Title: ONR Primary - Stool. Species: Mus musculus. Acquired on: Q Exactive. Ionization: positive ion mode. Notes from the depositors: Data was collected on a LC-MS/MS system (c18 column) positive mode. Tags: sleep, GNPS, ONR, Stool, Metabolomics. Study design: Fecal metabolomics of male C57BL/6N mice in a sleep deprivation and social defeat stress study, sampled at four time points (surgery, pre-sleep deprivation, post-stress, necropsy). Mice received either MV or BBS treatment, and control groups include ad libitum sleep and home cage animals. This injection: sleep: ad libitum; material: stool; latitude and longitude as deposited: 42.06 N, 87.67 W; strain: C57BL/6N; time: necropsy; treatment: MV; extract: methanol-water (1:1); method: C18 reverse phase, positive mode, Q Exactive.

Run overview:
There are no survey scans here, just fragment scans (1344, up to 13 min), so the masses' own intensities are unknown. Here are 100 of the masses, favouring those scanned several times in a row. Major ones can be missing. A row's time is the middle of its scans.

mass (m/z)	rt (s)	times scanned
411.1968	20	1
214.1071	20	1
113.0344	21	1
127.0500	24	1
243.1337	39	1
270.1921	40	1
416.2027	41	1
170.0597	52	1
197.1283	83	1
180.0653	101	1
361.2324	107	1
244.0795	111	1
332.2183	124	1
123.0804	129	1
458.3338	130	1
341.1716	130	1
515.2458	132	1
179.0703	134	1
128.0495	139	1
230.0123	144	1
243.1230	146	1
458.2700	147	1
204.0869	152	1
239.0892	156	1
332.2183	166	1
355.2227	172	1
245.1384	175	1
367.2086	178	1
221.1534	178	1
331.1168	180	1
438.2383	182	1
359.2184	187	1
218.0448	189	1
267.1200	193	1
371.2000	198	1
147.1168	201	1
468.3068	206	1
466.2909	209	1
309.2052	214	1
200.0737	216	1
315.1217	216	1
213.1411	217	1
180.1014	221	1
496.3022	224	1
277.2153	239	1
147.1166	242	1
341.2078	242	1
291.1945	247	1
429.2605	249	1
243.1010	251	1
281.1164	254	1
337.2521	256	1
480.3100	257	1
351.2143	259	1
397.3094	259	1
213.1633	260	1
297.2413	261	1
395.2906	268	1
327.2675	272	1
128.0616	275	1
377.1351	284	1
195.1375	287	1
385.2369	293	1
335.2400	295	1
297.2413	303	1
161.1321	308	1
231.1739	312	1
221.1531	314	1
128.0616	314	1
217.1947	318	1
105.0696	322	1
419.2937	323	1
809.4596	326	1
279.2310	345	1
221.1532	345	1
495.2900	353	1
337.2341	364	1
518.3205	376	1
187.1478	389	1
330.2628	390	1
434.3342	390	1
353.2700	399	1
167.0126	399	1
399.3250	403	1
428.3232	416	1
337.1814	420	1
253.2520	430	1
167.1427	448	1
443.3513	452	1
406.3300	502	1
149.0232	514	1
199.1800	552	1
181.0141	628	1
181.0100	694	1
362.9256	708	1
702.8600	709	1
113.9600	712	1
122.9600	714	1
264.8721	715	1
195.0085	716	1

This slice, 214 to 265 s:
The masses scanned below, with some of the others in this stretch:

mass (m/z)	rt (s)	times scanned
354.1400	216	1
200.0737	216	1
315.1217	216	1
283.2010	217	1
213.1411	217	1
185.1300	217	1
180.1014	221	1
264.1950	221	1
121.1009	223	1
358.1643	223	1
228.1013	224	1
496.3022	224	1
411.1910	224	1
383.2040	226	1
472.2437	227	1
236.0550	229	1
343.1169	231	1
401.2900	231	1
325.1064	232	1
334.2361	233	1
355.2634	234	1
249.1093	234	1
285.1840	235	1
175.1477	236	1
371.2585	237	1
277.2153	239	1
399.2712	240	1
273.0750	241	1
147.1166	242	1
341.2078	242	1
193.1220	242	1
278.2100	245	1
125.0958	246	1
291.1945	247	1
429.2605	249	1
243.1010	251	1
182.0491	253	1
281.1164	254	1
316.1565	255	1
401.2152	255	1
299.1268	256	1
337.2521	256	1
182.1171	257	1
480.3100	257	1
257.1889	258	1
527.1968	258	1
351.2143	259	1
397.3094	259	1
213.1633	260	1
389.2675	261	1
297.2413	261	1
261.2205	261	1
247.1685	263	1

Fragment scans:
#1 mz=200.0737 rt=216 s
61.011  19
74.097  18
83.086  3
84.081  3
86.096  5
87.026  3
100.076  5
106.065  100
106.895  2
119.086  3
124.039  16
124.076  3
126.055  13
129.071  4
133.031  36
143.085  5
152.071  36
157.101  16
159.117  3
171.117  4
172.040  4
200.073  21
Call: Best ion formula, uncertain: C9H14NO2S+.
Annotated peaks:
m/z 200.073 C9H14NO2S+ precursor
m/z 152.071 C8H10NO2+ loss of CH4S
m/z 133.031 C5H9O2S+ loss of C4H5N
m/z 126.055 C6H8NO2+ loss of C3H6S
m/z 124.039 C6H6NO2+ loss of C3H8S
m/z 106.065 C7H8N+ loss of C2H6O2S
m/z 100.076 C5H10NO+ loss of C4H4OS
m/z 86.096 C5H12N+
m/z 61.011 C2H5S+
Chance of each structure for C9H13NO2S [M+H]+:
4-methylsulfanyl-2-pyrrol-1-ylbutanoic acid, CSCCC(C(=O)O)n1cccc1: 0.10
not listed: 0.90

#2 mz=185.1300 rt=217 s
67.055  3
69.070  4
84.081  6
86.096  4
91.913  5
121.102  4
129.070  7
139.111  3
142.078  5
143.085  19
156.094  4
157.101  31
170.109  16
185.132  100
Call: By mass alone: 121.102 C9H13+, 86.096 C5H12N+, 84.081 C5H10N+, 69.070 C5H9+, 67.055 C5H7+.

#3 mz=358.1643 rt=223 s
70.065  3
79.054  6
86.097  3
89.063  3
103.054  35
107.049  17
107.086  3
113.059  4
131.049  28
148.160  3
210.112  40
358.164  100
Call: Best ion formula, uncertain: C20H24NO5+.
Annotated peaks:
m/z 358.164 C20H24NO5+ precursor
m/z 210.112 C11H16NO3+
m/z 131.049 C9H7O+
m/z 113.059 C6H9O2+
m/z 107.086 C8H11+
m/z 107.049 C7H7O+
m/z 103.054 C8H7+
m/z 86.097 C5H12N+
m/z 79.054 C6H7+
m/z 70.065 C4H8N+

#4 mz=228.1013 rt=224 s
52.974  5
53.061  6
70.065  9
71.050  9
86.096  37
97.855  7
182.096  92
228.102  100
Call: Ion formula C14H14NO2+; adduct and structure open.
Annotated peaks:
m/z 228.102 C14H14NO2+ precursor
m/z 182.096 C13H12N+ loss of CH2O2
m/z 71.050 C4H7O+
m/z 70.065 C4H8N+

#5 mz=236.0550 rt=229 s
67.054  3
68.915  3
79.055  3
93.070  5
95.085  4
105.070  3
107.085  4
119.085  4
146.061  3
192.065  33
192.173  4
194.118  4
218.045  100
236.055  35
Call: C11H10NO5+; most likely C11H9NO5 as [M+H]+. No structure assigned.
Annotated peaks:
m/z 236.055 C11H10NO5+ precursor
m/z 218.045 C11H8NO4+ loss of H2O
m/z 192.065 C10H10NO3+ loss of CO2

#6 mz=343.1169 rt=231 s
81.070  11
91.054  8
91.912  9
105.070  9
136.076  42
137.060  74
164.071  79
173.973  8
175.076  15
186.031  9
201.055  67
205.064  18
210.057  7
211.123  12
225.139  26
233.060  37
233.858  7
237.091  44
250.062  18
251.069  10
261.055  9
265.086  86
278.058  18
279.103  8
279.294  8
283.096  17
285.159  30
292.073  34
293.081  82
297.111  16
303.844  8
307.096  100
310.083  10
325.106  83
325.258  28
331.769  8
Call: Tentatively Decarboxylated 8,5'-diferulic acid, COc1cc(C=Cc2cc(C=CC(=O)O)cc(OC)c2O)ccc1O or a related isomer (C19H18O6, [M+H]+).
Annotated peaks:
m/z 325.106 C19H17O5+ loss of H2O
m/z 310.083 C18H14O5+•
m/z 307.096 C19H15O4+ loss of 2 H2O
m/z 297.111 C18H17O4+ loss of CH2O2
m/z 293.081 C18H13O4+
m/z 292.073 C18H12O4+•
m/z 283.096 C17H15O4+ loss of C2H4O2
m/z 278.058 C17H10O4+•
m/z 265.086 C17H13O3+ loss of C2H6O3
m/z 261.055 C17H9O3+
m/z 251.069 C16H11O3+ loss of C3H8O3
m/z 250.062 C16H10O3+•
m/z 237.091 C16H13O2+
m/z 233.060 C16H9O2+
m/z 205.064 C15H9O+
m/z 201.055 C12H9O3+
m/z 175.076 C11H11O2+
m/z 137.060 C8H9O2+
m/z 105.070 C8H9+
m/z 91.054 C7H7+
m/z 81.070 C6H9+
Chance of each structure for C19H18O6 [M+H]+:
Decarboxylated 8,5'-diferulic acid, COc1cc(C=Cc2cc(C=CC(=O)O)cc(OC)c2O)ccc1O: 0.23
COc1cc(C=Cc2cc(O)c(OC)cc2C=CC(=O)O)ccc1O: 0.10
COc1cc(O)c(C=CC(=O)O)c(C=Cc2ccc(OC)c(O)c2)c1: 0.03
not listed: 0.64

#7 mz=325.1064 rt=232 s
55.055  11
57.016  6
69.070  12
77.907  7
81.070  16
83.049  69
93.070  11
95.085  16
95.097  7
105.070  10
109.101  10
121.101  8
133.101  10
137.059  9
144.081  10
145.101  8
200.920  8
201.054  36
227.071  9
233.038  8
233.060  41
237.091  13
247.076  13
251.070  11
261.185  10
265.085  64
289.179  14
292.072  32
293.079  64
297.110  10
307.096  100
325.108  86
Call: Elutes with scan 6, and together they fit one molecule, C19H18O6, as [M+H]+ there and [M+H-H2O]+ here. The ion is then C19H17O5+.
Annotated peaks:
m/z 325.108 C19H17O5+ precursor
m/z 307.096 C19H15O4+ loss of H2O
m/z 297.110 C18H17O4+ loss of CO
m/z 293.079 C18H13O4+ loss of CH4O
m/z 292.072 C18H12O4+•
m/z 265.085 C17H13O3+ loss of C2H4O2
m/z 251.070 C16H11O3+ loss of C3H6O2
m/z 247.076 C17H11O2+ loss of C2H6O3
m/z 237.091 C16H13O2+ loss of C3H4O3
m/z 233.060 C16H9O2+ loss of C3H8O3
m/z 227.071 C14H11O3+ loss of C5H6O2
m/z 201.054 C12H9O3+
m/z 145.101 C11H13+
m/z 137.059 C8H9O2+
m/z 105.070 C8H9+
m/z 95.085 C7H11+
m/z 93.070 C7H9+
m/z 83.049 C5H7O+
m/z 81.070 C6H9+
m/z 69.070 C5H9+
m/z 55.055 C4H7+

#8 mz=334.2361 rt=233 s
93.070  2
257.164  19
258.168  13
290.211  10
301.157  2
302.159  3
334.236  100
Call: Best ion formula, uncertain: C20H32NO3+. This scan alone may not settle the call.

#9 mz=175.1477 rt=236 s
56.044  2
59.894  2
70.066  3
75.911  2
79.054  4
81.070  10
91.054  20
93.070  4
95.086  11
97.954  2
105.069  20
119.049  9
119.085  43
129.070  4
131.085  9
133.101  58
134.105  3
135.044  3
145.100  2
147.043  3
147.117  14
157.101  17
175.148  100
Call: Ion formula C13H19+; adduct and structure open. This scan alone may not settle the call.
Annotated peaks:
m/z 175.148 C13H19+ precursor
m/z 147.117 C11H15+ loss of C2H4
m/z 145.100 C11H13+ loss of C2H6
m/z 133.101 C10H13+ loss of C3H6
m/z 131.085 C10H11+ loss of C3H8
m/z 119.085 C9H11+ loss of C4H8
m/z 105.069 C8H9+ loss of C5H10
m/z 95.086 C7H11+ loss of C6H8
m/z 93.070 C7H9+ loss of C6H10
m/z 91.054 C7H7+ loss of C6H12
m/z 81.070 C6H9+ loss of C7H10
m/z 79.054 C6H7+ loss of C7H12
Chance of each structure for C13H20O [M+H-H2O]+:
2,5,5-trimethyl-1,3,6,7-tetrahydronaphthalen-2-ol, CC1(O)CC=C2C(=CCCC2(C)C)C1: 0.11
CC1=CC2=CC(O)CC(C)(C)C2CC1 (in silico): 0.03
not listed: 0.86

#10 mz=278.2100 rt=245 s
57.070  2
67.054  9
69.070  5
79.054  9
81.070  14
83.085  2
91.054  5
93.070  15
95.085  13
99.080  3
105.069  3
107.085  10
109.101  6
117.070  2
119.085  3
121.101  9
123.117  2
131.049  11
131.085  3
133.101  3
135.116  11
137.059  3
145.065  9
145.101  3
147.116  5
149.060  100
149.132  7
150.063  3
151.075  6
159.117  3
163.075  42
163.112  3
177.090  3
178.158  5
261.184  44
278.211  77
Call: Ion formula C17H28NO2+; adduct and structure open.
Annotated peaks:
m/z 278.211 C17H28NO2+ precursor
m/z 261.184 C17H25O2+ loss of NH3
m/z 178.158 C12H20N+
m/z 163.075 C10H11O2+
m/z 151.075 C9H11O2+
m/z 149.132 C11H17+
m/z 149.060 C9H9O2+
m/z 147.116 C11H15+
m/z 145.065 C10H9O+
m/z 135.116 C10H15+
m/z 131.049 C9H7O+
m/z 121.101 C9H13+
m/z 109.101 C8H13+
m/z 107.085 C8H11+
m/z 95.085 C7H11+
m/z 93.070 C7H9+
m/z 91.054 C7H7+
m/z 81.070 C6H9+
m/z 79.054 C6H7+
m/z 69.070 C5H9+
m/z 67.054 C5H7+

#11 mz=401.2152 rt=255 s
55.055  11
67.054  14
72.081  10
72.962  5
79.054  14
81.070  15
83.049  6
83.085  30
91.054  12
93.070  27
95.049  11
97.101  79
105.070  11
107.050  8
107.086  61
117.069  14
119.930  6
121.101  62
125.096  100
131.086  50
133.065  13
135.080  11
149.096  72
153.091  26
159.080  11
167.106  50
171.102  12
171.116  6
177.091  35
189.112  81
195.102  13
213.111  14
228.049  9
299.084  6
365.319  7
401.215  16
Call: C20H33O8+; most likely C20H32O8 as [M+H]+. No structure assigned.
Annotated peaks:
m/z 401.215 C20H33O8+ precursor
m/z 213.111 C11H17O4+
m/z 195.102 C11H15O3+
m/z 189.112 C9H17O4+
m/z 177.091 C11H13O2+
m/z 171.102 C9H15O3+
m/z 167.106 C10H15O2+
m/z 159.080 C11H11O+
m/z 153.091 C9H13O2+
m/z 149.096 C10H13O+
m/z 135.080 C9H11O+
m/z 133.065 C9H9O+
m/z 131.086 C10H11+
m/z 125.096 C8H13O+
m/z 121.101 C9H13+
m/z 117.069 C9H9+
m/z 107.086 C8H11+
m/z 107.050 C7H7O+
m/z 105.070 C8H9+
m/z 97.101 C7H13+
m/z 95.049 C6H7O+
m/z 93.070 C7H9+
m/z 91.054 C7H7+
m/z 83.085 C6H11+
m/z 83.049 C5H7O+
m/z 81.070 C6H9+
m/z 79.054 C6H7+
m/z 67.054 C5H7+
m/z 55.055 C4H7+

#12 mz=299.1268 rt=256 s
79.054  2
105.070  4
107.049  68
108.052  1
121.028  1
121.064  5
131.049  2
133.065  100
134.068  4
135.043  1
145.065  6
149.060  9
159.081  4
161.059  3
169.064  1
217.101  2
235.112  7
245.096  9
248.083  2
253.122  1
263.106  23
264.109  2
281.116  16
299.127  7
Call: [M+H]+, C18H18O4, O=C1OCC(Cc2cccc(O)c2)C1Cc1cccc(O)c1, Enterolactone [level 2]. Class: Furanoid lignans.
Annotated peaks:
m/z 299.127 C18H19O4+ precursor
m/z 281.116 C18H17O3+ loss of H2O
m/z 263.106 C18H15O2+ loss of 2 H2O
m/z 253.122 C17H17O2+ loss of CH2O2
m/z 245.096 C18H13O+ loss of 3 H2O
m/z 235.112 C17H15O+ loss of CH2O2 + H2O
m/z 217.101 C17H13+
m/z 169.064 C12H9O+
m/z 161.059 C10H9O2+
m/z 159.081 C11H11O+
m/z 149.060 C9H9O2+
m/z 145.065 C10H9O+
m/z 135.043 C8H7O2+
m/z 133.065 C9H9O+
m/z 131.049 C9H7O+
m/z 121.064 C8H9O+
m/z 121.028 C7H5O2+
m/z 107.049 C7H7O+
m/z 105.070 C8H9+
m/z 79.054 C6H7+

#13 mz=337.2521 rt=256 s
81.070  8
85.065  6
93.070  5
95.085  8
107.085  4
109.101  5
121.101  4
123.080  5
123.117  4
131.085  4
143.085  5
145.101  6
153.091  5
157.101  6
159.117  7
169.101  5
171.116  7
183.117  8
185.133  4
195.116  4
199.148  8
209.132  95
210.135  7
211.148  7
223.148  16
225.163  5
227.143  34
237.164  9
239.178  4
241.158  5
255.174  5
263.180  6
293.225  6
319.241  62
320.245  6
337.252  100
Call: Best ion formula, uncertain: C24H33O+.
Annotated peaks:
m/z 337.252 C24H33O+ precursor
m/z 319.241 C24H31+ loss of H2O
m/z 293.225 C22H29+ loss of C2H4O
m/z 263.180 C20H23+ loss of C4H10O
m/z 255.174 C18H23O+ loss of C6H10
m/z 241.158 C17H21O+ loss of C7H12
m/z 239.178 C18H23+ loss of C6H10O
m/z 237.164 C18H21+
m/z 227.143 C16H19O+
m/z 225.163 C17H21+
m/z 223.148 C17H19+
m/z 211.148 C16H19+
m/z 209.132 C16H17+
m/z 199.148 C15H19+
m/z 195.116 C15H15+
m/z 185.133 C14H17+
m/z 183.117 C14H15+
m/z 171.116 C13H15+
m/z 169.101 C13H13+
m/z 159.117 C12H15+
m/z 157.101 C12H13+
m/z 145.101 C11H13+
m/z 143.085 C11H11+
m/z 131.085 C10H11+
m/z 123.117 C9H15+
m/z 123.080 C8H11O+
m/z 121.101 C9H13+
m/z 109.101 C8H13+
m/z 107.085 C8H11+
m/z 95.085 C7H11+
m/z 93.070 C7H9+
m/z 85.065 C5H9O+
m/z 81.070 C6H9+

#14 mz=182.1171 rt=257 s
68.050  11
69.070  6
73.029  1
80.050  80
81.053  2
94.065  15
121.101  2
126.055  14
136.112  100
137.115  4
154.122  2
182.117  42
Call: C10H16NO2+; most likely C10H15NO2 as [M+H]+. No structure assigned. Class: Carboxylic acids and derivatives.
Annotated peaks:
m/z 182.117 C10H16NO2+ precursor
m/z 136.112 C9H14N+ loss of CH2O2
m/z 126.055 C6H8NO2+ loss of C4H8
m/z 94.065 C6H8N+ loss of C4H8O2
m/z 80.050 C5H6N+
m/z 69.070 C5H9+
m/z 68.050 C4H6N+
Chance of each structure for C10H15NO2 [M+H]+:
4-methyl-2-(1h-pyrrol-1-yl)pentanoic acid, CC(C)CC(C(=O)O)n1cccc1: 0.24
3-methyl-2-pyrrol-1-ylpentanoic acid, CCC(C)C(C(=O)O)n1cccc1: 0.06
not listed: 0.70

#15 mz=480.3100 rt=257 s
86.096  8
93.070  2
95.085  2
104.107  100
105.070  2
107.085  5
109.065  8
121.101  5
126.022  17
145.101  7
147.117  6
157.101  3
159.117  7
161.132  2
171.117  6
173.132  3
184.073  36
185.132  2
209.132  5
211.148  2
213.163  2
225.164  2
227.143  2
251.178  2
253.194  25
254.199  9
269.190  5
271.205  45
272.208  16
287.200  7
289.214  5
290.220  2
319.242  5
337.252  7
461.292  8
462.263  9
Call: lysophosphatidylcholine; LPC 15:1; C23H46NO7P; [M+H]+. The chain is known only by its carbons and double bonds.
Annotated peaks:
m/z 253.194 C19H25+
m/z 209.132 C16H17+
m/z 184.073 C5H15NO4P+
m/z 171.117 C13H15+
m/z 159.117 C12H15+
m/z 147.117 C11H15+
m/z 145.101 C11H13+
m/z 121.101 C9H13+
m/z 109.065 C7H9O+
m/z 107.085 C8H11+
m/z 104.107 C5H14NO+
m/z 86.096 C5H12N+

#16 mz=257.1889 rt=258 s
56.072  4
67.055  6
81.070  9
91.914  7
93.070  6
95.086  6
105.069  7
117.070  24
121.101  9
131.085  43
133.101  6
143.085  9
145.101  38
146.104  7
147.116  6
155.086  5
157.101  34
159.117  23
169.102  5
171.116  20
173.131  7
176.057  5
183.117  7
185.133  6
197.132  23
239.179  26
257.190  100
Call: Ion formula C18H25O+; adduct and structure open.
Annotated peaks:
m/z 257.190 C18H25O+ precursor
m/z 239.179 C18H23+ loss of H2O
m/z 197.132 C15H17+ loss of C3H8O
m/z 185.133 C14H17+ loss of C4H8O
m/z 183.117 C14H15+ loss of C4H10O
m/z 173.131 C13H17+ loss of C5H8O
m/z 171.116 C13H15+ loss of C5H10O
m/z 159.117 C12H15+ loss of C6H10O
m/z 157.101 C12H13+
m/z 155.086 C12H11+
m/z 147.116 C11H15+
m/z 145.101 C11H13+
m/z 143.085 C11H11+
m/z 133.101 C10H13+
m/z 131.085 C10H11+
m/z 121.101 C9H13+
m/z 117.070 C9H9+
m/z 105.069 C8H9+
m/z 95.086 C7H11+
m/z 93.070 C7H9+
m/z 81.070 C6H9+
m/z 67.055 C5H7+

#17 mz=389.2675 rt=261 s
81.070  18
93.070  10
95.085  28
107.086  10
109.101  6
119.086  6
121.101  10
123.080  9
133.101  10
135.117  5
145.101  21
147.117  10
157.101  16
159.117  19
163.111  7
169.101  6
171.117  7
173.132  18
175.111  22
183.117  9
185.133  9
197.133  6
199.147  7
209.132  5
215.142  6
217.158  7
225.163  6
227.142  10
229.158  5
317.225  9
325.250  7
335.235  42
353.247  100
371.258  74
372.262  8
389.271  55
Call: [M+H]+ of C24H36O4; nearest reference C(CC(C)C1CCC2C3C(=O)CC4CC(=O)CCC4(C)C3CCC12C)C(=O)O, or a close isomer.
Annotated peaks:
m/z 389.271 C24H37O4+ precursor
m/z 371.258 C24H35O3+ loss of H2O
m/z 353.247 C24H33O2+ loss of 2 H2O
m/z 317.225 C24H29+
m/z 229.158 C16H21O+
m/z 227.142 C16H19O+
m/z 225.163 C17H21+
m/z 215.142 C15H19O+
m/z 199.147 C15H19+
m/z 197.133 C15H17+
m/z 185.133 C14H17+
m/z 175.111 C12H15O+
m/z 173.132 C13H17+
m/z 171.117 C13H15+
m/z 169.101 C13H13+
m/z 163.111 C11H15O+
m/z 159.117 C12H15+
m/z 157.101 C12H13+
m/z 147.117 C11H15+
m/z 145.101 C11H13+
m/z 135.117 C10H15+
m/z 133.101 C10H13+
m/z 123.080 C8H11O+
m/z 121.101 C9H13+
m/z 119.086 C9H11+
m/z 109.101 C8H13+
m/z 107.086 C8H11+
m/z 95.085 C7H11+
m/z 93.070 C7H9+
m/z 81.070 C6H9+

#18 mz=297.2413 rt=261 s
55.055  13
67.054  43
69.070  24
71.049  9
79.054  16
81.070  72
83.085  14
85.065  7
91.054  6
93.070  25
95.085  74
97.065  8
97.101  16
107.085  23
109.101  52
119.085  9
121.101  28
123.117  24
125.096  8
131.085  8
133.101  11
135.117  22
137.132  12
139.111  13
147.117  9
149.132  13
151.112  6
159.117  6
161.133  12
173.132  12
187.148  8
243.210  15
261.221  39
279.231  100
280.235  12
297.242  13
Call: Ion formula C18H33O3+; adduct and structure open.
Annotated peaks:
m/z 297.242 C18H33O3+ precursor
m/z 279.231 C18H31O2+ loss of H2O
m/z 261.221 C18H29O+ loss of 2 H2O
m/z 243.210 C18H27+ loss of 3 H2O
m/z 161.133 C12H17+
m/z 159.117 C12H15+
m/z 151.112 C10H15O+
m/z 149.132 C11H17+
m/z 147.117 C11H15+
m/z 139.111 C9H15O+
m/z 137.132 C10H17+
m/z 135.117 C10H15+
m/z 133.101 C10H13+
m/z 131.085 C10H11+
m/z 125.096 C8H13O+
m/z 123.117 C9H15+
m/z 121.101 C9H13+
m/z 119.085 C9H11+
m/z 109.101 C8H13+
m/z 107.085 C8H11+
m/z 97.101 C7H13+
m/z 97.065 C6H9O+
m/z 95.085 C7H11+
m/z 93.070 C7H9+
m/z 91.054 C7H7+
m/z 85.065 C5H9O+
m/z 83.085 C6H11+
m/z 81.070 C6H9+
m/z 79.054 C6H7+
m/z 71.049 C4H7O+
m/z 69.070 C5H9+
m/z 67.054 C5H7+
m/z 55.055 C4H7+

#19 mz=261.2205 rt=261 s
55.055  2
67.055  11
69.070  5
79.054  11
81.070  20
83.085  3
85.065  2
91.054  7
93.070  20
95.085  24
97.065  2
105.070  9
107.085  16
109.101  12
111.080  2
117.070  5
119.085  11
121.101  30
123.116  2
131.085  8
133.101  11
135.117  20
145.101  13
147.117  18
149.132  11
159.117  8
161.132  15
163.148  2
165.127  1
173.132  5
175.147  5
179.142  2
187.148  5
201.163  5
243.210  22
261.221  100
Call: Ion formula C18H29O+; adduct and structure open. Class: Fatty Acyls.
Annotated peaks:
m/z 261.221 C18H29O+ precursor
m/z 243.210 C18H27+ loss of H2O
m/z 201.163 C15H21+ loss of C3H8O
m/z 187.148 C14H19+ loss of C4H10O
m/z 179.142 C12H19O+ loss of C6H10
m/z 175.147 C13H19+ loss of C5H10O
m/z 173.132 C13H17+ loss of C5H12O
m/z 165.127 C11H17O+ loss of C7H12
m/z 163.148 C12H19+ loss of C6H10O
m/z 161.132 C12H17+
m/z 159.117 C12H15+
m/z 149.132 C11H17+
m/z 147.117 C11H15+
m/z 145.101 C11H13+
m/z 135.117 C10H15+
m/z 133.101 C10H13+
m/z 131.085 C10H11+
m/z 123.116 C9H15+
m/z 121.101 C9H13+
m/z 119.085 C9H11+
m/z 117.070 C9H9+
m/z 111.080 C7H11O+
m/z 109.101 C8H13+
m/z 107.085 C8H11+
m/z 105.070 C8H9+
m/z 97.065 C6H9O+
m/z 95.085 C7H11+
m/z 93.070 C7H9+
m/z 91.054 C7H7+
m/z 85.065 C5H9O+
m/z 83.085 C6H11+
m/z 81.070 C6H9+
m/z 79.054 C6H7+
m/z 69.070 C5H9+
m/z 67.055 C5H7+
m/z 55.055 C4H7+

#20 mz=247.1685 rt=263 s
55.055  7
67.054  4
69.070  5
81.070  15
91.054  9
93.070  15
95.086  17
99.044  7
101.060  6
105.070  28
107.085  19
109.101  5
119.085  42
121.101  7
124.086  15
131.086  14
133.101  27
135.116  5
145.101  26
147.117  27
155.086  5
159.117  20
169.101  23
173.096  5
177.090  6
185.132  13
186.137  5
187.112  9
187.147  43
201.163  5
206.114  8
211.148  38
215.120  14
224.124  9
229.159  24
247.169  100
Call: Ion formula C16H23O2+; adduct and structure open.
Annotated peaks:
m/z 247.169 C16H23O2+ precursor
m/z 229.159 C16H21O+ loss of H2O
m/z 211.148 C16H19+ loss of 2 H2O
m/z 201.163 C15H21+ loss of CH2O2
m/z 187.147 C14H19+ loss of C2H4O2
m/z 187.112 C13H15O+ loss of C3H8O
m/z 185.132 C14H17+ loss of C2H6O2
m/z 177.090 C11H13O2+ loss of C5H10
m/z 173.096 C12H13O+ loss of C4H10O
m/z 169.101 C13H13+
m/z 159.117 C12H15+ loss of C4H8O2
m/z 147.117 C11H15+
m/z 145.101 C11H13+
m/z 135.116 C10H15+
m/z 133.101 C10H13+
m/z 131.086 C10H11+
m/z 121.101 C9H13+
m/z 119.085 C9H11+
m/z 109.101 C8H13+
m/z 107.085 C8H11+
m/z 105.070 C8H9+
m/z 101.060 C5H9O2+
m/z 99.044 C5H7O2+
m/z 95.086 C7H11+
m/z 93.070 C7H9+
m/z 91.054 C7H7+
m/z 81.070 C6H9+
m/z 69.070 C5H9+
m/z 67.054 C5H7+
m/z 55.055 C4H7+

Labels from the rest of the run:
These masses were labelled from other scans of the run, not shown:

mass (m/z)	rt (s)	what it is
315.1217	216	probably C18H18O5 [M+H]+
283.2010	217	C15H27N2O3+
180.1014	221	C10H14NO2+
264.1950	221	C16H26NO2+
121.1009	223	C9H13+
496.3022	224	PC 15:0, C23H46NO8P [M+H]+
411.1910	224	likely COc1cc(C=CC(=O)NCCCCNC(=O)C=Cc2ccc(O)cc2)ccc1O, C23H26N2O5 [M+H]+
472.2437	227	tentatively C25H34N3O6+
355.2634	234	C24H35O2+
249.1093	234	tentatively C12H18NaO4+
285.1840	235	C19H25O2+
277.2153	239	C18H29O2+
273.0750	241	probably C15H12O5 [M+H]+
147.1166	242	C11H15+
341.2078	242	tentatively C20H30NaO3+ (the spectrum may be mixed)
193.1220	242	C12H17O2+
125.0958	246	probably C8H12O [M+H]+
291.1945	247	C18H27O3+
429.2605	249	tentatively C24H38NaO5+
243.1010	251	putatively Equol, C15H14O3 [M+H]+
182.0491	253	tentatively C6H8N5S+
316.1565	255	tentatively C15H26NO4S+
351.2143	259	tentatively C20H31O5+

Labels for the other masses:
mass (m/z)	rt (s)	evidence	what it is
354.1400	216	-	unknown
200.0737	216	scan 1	tentatively C9H14NO2S+
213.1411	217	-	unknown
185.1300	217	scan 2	unknown
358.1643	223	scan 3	tentatively C20H24NO5+
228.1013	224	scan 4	C14H14NO2+
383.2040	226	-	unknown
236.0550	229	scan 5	probably C11H9NO5 [M+H]+
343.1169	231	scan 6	tentatively Decarboxylated 8,5'-diferulic acid or an isomer, C19H18O6 [M+H]+
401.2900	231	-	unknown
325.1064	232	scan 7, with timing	probably [M+H-H2O]+ of the molecule that gives 343.1169 (tentatively Decarboxylated 8,5'-diferulic acid or an isomer)
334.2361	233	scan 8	tentatively C20H32NO3+
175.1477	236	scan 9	probably C13H19+
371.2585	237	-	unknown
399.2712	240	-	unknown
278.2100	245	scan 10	C17H28NO2+
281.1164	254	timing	probably [M+H-H2O]+ of the molecule that gives 299.1268 (putatively Enterolactone)
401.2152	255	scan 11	probably C20H32O8 [M+H]+
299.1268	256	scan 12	putatively Enterolactone, C18H18O4 [M+H]+
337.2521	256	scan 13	tentatively C24H33O+
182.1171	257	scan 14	probably C10H15NO2 [M+H]+
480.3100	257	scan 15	LPC 15:1, C23H46NO7P [M+H]+
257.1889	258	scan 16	C18H25O+
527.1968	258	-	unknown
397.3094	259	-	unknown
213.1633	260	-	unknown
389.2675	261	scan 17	tentatively CC(CCC(=O)O)C1CCC2C3C(=O)CC4CC(=O)CCC4(C)C3CCC12C or an isomer, C24H36O4 [M+H]+
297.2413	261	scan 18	C18H33O3+
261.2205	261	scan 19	C18H29O+
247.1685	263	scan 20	C16H23O2+

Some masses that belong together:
- At 231 s, 2 masses probably come from one molecule, tentatively Decarboxylated 8,5'-diferulic acid or an isomer (C19H18O6): 343.1169 [M+H]+ and 325.1064 [M+H-H2O]+.
- At 256 s, 2 masses probably come from one molecule, putatively Enterolactone (C18H18O4): 299.1268 [M+H]+ and 281.1164 [M+H-H2O]+.